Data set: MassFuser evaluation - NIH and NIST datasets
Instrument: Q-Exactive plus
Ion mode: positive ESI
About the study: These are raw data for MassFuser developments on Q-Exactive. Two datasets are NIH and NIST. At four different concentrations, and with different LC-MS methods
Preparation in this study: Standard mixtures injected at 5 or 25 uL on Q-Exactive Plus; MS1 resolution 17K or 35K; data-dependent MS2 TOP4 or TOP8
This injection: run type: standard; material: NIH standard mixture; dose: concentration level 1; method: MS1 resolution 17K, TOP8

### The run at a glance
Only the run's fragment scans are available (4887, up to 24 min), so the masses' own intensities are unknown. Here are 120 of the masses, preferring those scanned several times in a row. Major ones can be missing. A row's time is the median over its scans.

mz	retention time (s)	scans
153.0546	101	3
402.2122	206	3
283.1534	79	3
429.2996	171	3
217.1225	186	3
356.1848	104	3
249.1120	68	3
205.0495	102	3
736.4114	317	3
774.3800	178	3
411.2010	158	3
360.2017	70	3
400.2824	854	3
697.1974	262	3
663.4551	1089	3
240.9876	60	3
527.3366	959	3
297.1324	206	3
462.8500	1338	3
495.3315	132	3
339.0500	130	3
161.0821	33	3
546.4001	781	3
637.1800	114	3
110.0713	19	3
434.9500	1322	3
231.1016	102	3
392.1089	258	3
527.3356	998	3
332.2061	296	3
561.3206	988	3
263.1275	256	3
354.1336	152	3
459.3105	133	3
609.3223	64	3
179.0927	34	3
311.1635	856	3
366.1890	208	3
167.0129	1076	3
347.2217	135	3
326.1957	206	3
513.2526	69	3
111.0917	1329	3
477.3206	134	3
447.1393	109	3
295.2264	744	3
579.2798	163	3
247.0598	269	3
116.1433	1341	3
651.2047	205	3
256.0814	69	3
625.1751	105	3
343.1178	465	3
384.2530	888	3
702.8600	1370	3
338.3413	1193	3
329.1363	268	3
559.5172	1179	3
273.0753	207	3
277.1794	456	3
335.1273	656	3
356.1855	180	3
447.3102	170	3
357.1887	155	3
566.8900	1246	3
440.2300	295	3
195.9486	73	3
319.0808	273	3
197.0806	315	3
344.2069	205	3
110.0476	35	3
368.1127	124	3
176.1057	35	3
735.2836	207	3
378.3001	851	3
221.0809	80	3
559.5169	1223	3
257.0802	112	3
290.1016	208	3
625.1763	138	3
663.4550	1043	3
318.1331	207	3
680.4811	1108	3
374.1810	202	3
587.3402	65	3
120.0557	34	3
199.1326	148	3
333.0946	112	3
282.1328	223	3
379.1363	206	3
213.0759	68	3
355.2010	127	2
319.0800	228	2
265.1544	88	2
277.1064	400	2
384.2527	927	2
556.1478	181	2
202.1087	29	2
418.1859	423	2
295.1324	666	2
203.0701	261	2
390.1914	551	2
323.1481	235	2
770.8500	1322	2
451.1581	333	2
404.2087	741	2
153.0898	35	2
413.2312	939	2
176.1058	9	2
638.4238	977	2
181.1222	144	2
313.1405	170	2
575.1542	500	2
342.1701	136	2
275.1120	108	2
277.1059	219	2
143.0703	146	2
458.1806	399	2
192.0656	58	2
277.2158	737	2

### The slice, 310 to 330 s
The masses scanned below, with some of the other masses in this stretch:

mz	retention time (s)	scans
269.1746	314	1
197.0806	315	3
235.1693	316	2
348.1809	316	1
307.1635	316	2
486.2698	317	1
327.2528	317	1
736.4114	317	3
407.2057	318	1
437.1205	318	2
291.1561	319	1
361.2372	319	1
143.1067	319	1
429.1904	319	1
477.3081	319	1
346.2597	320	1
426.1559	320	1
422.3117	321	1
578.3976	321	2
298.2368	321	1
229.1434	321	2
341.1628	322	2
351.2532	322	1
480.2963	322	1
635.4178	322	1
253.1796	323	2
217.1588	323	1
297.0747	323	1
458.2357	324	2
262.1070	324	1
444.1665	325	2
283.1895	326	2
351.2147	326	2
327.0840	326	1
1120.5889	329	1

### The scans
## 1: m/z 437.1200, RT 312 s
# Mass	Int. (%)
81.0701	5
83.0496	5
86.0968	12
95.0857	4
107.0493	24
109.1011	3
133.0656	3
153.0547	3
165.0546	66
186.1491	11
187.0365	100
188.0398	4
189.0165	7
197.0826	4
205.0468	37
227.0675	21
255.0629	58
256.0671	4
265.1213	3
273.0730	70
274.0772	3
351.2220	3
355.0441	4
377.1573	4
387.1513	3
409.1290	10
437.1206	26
Formula candidates: C20H25N2O5S2+ 0.50. Top candidate: [M+H]+ of C20H24N2O5S2. Under C20H25N2O5S2+: assigned product ions: 355.0441 C19H15O3S2+, 255.0629 C11H15N2OS2+, 205.0468 C7H13N2OS2+, 187.0365 C7H11N2S2+, 186.1491 C10H20NO2+, 165.0546 C9H9O3+, 107.0493 C7H7O+, 86.0968 C5H12N+, 83.0496 C5H7O+, 81.0701 C6H9+. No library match.

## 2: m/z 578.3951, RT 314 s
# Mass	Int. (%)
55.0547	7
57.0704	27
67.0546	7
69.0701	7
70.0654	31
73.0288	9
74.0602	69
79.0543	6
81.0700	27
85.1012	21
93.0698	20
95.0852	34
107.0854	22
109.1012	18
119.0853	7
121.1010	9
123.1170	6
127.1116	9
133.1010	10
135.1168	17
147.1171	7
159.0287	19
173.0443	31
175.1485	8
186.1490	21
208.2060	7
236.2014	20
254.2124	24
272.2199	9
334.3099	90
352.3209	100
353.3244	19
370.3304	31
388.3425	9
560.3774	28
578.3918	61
By mass alone: 147.1171 C11H15+, 135.1168 C10H15+, 133.1010 C10H13+, 123.1170 C9H15+, 121.1010 C9H13+, 119.0853 C9H11+, 109.1012 C8H13+, 107.0854 C8H11+, 95.0852 C7H11+, 93.0698 C7H9+, 85.1012 C6H13+, 81.0700 C6H9+, 79.0543 C6H7+, 74.0602 C3H8NO+, 73.0288 C3H5O2+, 70.0654 C4H8N+, 69.0701 C5H9+, 67.0546 C5H7+, 57.0704 C4H9+, 55.0547 C4H7+. Formula candidates: C33H57NO5P+ 0.10. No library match.

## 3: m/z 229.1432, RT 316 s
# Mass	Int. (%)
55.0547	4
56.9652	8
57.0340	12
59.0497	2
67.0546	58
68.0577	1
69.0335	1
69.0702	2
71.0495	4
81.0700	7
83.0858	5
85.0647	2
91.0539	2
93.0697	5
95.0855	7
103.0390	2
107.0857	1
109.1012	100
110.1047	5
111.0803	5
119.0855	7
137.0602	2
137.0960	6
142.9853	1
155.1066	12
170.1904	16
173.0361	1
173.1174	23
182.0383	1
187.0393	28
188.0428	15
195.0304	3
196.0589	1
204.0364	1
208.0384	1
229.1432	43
Ion C12H21O4+, likely [M+H]+ of C12H20O4; structure open. Estimated probability 0.93.
Annotated peaks:
55.0547: C4H7+
57.0340: C3H5O+
67.0546: C5H7+
71.0495: C4H7O+
81.0700: C6H9+
83.0858: C6H11+
93.0697: C7H9+
95.0855: C7H11+
109.1012: C8H13+
111.0803: C7H11O+
119.0855: C9H11+
137.0960: C9H13O+ loss of C3H8O3
155.1066: C9H15O2+ loss of C3H6O2
173.1174: C9H17O3+ loss of C3H4O
229.1432: precursor

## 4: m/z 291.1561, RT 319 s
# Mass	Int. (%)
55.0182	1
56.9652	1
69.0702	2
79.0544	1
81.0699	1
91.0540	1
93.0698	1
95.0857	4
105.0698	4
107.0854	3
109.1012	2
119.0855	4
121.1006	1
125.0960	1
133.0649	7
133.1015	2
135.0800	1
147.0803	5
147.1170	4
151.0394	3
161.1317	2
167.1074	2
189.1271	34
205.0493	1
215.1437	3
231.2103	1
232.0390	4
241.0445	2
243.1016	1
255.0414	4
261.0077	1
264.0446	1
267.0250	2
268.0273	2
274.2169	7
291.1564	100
Best ion formula, uncertain: C15H24NaO4+. Estimated probability 0.62.
Annotated peaks:
69.0702: C5H9+
95.0857: C7H11+
105.0698: C8H9+
107.0854: C8H11+
109.1012: C8H13+
119.0855: C9H11+
125.0960: C8H13O+
133.0649: C9H9O+
133.1015: C10H13+
147.0803: C10H11O+
147.1170: C11H15+
151.0394: C8H7O3+
161.1317: C12H17+
167.1074: C10H15O2+
189.1271: C13H17O+
215.1437: C15H19O+
291.1564: precursor

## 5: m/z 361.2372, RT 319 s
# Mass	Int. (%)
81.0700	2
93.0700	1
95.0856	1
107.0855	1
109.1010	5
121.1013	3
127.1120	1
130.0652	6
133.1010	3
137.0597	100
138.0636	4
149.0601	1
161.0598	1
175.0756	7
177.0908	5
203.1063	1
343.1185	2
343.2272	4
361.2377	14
Composition C22H33O4+; not identified further. Estimated probability 1.00.
Annotated peaks:
109.1010: C8H13+
137.0597: C8H9O2+
175.0756: C11H11O2+
177.0908: C11H13O2+
343.2272: C22H31O3+ loss of H2O
361.2377: precursor

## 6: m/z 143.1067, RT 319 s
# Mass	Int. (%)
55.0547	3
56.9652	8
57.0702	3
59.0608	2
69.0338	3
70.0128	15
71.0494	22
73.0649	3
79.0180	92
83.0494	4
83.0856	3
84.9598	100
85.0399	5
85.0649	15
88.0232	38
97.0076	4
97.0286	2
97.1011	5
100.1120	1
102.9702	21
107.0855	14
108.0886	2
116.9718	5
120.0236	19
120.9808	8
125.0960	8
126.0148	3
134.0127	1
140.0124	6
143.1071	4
Ion C8H15O2+, likely [M+H]+ of C8H14O2; structure open. Much of the strong signal is not assigned to this ion.

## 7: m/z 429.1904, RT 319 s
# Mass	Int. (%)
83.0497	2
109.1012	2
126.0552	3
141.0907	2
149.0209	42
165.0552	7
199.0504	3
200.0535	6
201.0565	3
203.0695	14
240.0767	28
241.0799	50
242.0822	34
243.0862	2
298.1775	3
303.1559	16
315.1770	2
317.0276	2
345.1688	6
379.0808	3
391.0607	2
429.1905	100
Best ion formula, uncertain: C22H30NaO7+. This ion alone may not settle the call. Estimated probability 0.76.
Annotated peaks:
109.1012: C8H13+
149.0209: C6H6NaO3+
165.0552: C9H9O3+
203.0695: C12H11O3+
240.0767: C13H13NaO3+•
303.1559: C16H24NaO4+
429.1905: precursor

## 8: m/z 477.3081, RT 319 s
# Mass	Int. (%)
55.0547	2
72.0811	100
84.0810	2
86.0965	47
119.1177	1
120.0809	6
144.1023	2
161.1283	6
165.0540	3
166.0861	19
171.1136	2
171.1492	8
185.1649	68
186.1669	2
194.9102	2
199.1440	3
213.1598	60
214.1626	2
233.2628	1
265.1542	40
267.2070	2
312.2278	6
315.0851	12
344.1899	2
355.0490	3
Ion C25H41N4O5+, likely [M+H]+ of C25H40N4O5; structure open. Estimated probability 0.98. Class: Polypeptides.
Possible structures for C25H40N4O5 [M+H]+ (probability):
CCC(C)C(N)C(=O)NC(C(=O)NC(C(=O)NC(Cc1ccccc1)C(=O)O)C(C)C)C(C)C (in silico) (19%)
CC(C)CC(N)C(=O)NC(C(=O)NC(C(=O)NC(Cc1ccccc1)C(=O)O)C(C)C)C(C)C (in silico) (3%)
something else (78%)
Annotated peaks:
72.0811: C4H10N+
86.0965: C5H12N+
120.0809: C8H10N+
161.1283: C7H17N2O2+
166.0861: C9H12NO2+
171.1492: C9H19N2O+
185.1649: C10H21N2O+
213.1598: C11H21N2O2+
265.1542: C14H21N2O3+
312.2278: C16H30N3O3+

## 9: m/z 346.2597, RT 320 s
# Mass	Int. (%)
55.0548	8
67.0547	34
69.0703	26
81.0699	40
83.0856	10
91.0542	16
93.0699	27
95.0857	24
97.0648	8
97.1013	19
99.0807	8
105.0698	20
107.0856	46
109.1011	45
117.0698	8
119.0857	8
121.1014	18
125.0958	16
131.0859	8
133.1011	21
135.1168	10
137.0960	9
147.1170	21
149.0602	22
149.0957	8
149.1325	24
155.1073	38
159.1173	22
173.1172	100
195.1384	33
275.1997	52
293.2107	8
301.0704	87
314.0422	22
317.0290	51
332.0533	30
Best ion formula, uncertain: C18H36NO5+. Estimated probability 0.80.
Annotated peaks:
55.0548: C4H7+
67.0547: C5H7+
69.0703: C5H9+
81.0699: C6H9+
83.0856: C6H11+
91.0542: C7H7+
93.0699: C7H9+
95.0857: C7H11+
97.0648: C6H9O+
97.1013: C7H13+
99.0807: C6H11O+
105.0698: C8H9+
107.0856: C8H11+
109.1011: C8H13+
117.0698: C9H9+
119.0857: C9H11+
121.1014: C9H13+
125.0958: C8H13O+
131.0859: C10H11+
133.1011: C10H13+
135.1168: C10H15+
137.0960: C9H13O+
147.1170: C11H15+
149.0602: C9H9O2+
149.0957: C10H13O+
149.1325: C11H17+
155.1073: C9H15O2+
159.1173: C12H15+
173.1172: C9H17O3+
275.1997: C18H27O2+
293.2107: C18H29O3+ loss of 2 H2O + NH3

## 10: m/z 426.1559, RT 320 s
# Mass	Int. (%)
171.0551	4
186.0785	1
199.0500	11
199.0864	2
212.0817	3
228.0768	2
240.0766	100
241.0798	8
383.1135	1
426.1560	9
Ion C24H20N5O3+, likely [M+H]+ of C24H19N5O3; structure open. Estimated probability 0.81.
Possible structures for C24H21N5O4 [M+H-H2O]+ (probability):
Cottoquinazoline F, CC1NC2N(C1=O)c1ccccc1C21CC2C(=O)N(C)C(O1)c1nc3ccccc3c(=O)n12 (7%)
Fumiquinazoline, CC1NC2N(C1=O)c1ccccc1C21CC2C(=O)NC(C)(O1)c1nc3ccccc3c(=O)n12 (3%)
something else (90%)
Annotated peaks:
199.0500: C11H7N2O2+
240.0766: C13H10N3O2+
426.1560: precursor

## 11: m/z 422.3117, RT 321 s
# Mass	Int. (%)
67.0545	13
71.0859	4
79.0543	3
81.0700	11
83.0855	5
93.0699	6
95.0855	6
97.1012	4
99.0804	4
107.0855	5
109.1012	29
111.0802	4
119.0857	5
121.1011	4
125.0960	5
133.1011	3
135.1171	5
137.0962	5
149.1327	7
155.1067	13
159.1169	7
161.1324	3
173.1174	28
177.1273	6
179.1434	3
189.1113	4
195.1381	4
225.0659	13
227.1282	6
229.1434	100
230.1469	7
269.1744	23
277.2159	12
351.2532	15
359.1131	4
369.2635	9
A weak lead: MG 18:1;O3, C21H40O7, [M+NH4]+. Estimated probability 0.55.
Annotated peaks:
67.0545: C5H7+
71.0859: C5H11+
81.0700: C6H9+
83.0855: C6H11+
93.0699: C7H9+
95.0855: C7H11+
97.1012: C7H13+
99.0804: C6H11O+
107.0855: C8H11+
109.1012: C8H13+
119.0857: C9H11+
121.1011: C9H13+
125.0960: C8H13O+
135.1171: C10H15+
137.0962: C9H13O+
149.1327: C11H17+
155.1067: C9H15O2+
159.1169: C12H15+
173.1174: C9H17O3+
177.1273: C12H17O+
227.1282: C12H19O4+
229.1434: C12H21O4+
277.2159: C18H29O2+
351.2532: C21H35O4+
369.2635: C21H37O5+ loss of 2 H2O + NH3

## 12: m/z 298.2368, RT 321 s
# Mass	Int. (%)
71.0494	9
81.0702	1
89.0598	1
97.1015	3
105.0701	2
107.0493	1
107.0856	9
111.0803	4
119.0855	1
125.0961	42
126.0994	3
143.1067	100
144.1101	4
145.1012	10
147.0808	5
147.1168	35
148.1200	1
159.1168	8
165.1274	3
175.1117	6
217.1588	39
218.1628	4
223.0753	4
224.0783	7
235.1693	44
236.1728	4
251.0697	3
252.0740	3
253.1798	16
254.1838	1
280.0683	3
Best ion formula, uncertain: C17H32NO3+. Estimated probability 0.76.
Annotated peaks:
71.0494: C4H7O+
107.0856: C8H11+
111.0803: C7H11O+
125.0961: C8H13O+
143.1067: C8H15O2+
145.1012: C11H13+
147.0808: C10H11O+
147.1168: C11H15+
159.1168: C12H15+
217.1588: C15H21O+
235.1693: C15H23O2+
253.1798: C15H25O3+ loss of C2H7N

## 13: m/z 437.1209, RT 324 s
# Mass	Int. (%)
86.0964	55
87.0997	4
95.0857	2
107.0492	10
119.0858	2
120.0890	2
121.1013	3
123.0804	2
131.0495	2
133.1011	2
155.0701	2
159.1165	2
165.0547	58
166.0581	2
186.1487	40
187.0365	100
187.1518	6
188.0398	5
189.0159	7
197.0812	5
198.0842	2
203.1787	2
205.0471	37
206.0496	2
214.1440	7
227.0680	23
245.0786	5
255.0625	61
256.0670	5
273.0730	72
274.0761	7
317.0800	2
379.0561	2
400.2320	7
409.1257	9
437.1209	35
By mass alone: 107.0492 C7H7O+, 86.0964 C5H12N+. Formula: undetermined. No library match.

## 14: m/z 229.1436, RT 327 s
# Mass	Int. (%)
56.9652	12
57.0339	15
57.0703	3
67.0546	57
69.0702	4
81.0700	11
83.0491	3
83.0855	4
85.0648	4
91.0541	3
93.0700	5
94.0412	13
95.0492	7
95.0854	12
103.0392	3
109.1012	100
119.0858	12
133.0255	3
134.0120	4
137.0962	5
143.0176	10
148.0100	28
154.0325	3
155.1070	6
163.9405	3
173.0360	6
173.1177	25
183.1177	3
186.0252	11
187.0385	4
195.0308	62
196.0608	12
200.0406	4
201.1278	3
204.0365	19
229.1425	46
Best ion formula, uncertain: C12H21O4+. Estimated probability 0.79.
Annotated peaks:
57.0339: C3H5O+
67.0546: C5H7+
69.0702: C5H9+
81.0700: C6H9+
83.0855: C6H11+
85.0648: C5H9O+
93.0700: C7H9+
94.0412: C6H6O+•
95.0492: C6H7O+
95.0854: C7H11+
109.1012: C8H13+
119.0858: C9H11+
137.0962: C9H13O+ loss of C3H8O3
155.1070: C9H15O2+ loss of C3H6O2
173.1177: C9H17O3+ loss of C3H4O
229.1425: precursor

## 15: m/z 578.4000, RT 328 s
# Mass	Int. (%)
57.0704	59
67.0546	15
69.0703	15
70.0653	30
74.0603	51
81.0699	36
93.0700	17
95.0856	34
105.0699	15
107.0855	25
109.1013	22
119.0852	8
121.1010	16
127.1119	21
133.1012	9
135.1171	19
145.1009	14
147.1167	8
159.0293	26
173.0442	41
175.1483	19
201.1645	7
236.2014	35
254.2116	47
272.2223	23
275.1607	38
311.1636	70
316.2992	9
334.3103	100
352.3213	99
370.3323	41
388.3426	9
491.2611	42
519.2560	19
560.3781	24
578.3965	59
By mass alone: 147.1167 C11H15+, 145.1009 C11H13+, 135.1171 C10H15+, 133.1012 C10H13+, 127.1119 C8H15O+, 121.1010 C9H13+, 119.0852 C9H11+, 109.1013 C8H13+, 107.0855 C8H11+, 105.0699 C8H9+, 95.0856 C7H11+, 93.0700 C7H9+, 81.0699 C6H9+, 74.0603 C3H8NO+, 70.0653 C4H8N+, 69.0703 C5H9+, 67.0546 C5H7+, 57.0704 C4H9+. Formula: undetermined. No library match.

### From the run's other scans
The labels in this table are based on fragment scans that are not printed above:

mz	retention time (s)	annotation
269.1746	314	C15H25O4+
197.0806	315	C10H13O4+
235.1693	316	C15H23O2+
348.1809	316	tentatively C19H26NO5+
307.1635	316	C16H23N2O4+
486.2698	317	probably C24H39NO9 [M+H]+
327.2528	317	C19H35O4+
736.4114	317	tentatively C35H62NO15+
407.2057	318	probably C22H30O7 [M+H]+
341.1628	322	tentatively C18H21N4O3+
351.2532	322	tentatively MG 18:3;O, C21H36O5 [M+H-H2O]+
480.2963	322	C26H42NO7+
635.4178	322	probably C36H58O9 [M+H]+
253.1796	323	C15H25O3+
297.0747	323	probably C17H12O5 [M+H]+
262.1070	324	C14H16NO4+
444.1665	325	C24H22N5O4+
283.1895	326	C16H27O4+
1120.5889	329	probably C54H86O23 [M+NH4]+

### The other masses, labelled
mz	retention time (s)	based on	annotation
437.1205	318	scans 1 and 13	unknown
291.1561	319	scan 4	tentatively C15H24NaO4+
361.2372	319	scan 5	C22H33O4+
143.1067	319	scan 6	probably C8H14O2 [M+H]+ (the spectrum may be mixed)
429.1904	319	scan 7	tentatively C22H30NaO7+
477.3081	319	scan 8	probably C25H40N4O5 [M+H]+
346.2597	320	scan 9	tentatively C18H36NO5+
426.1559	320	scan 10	probably C24H19N5O3 [M+H]+
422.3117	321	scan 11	tentatively MG 18:1;O3, C21H40O7 [M+NH4]+
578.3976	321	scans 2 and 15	unknown
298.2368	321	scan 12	tentatively C17H32NO3+
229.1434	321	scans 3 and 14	probably C12H20O4 [M+H]+
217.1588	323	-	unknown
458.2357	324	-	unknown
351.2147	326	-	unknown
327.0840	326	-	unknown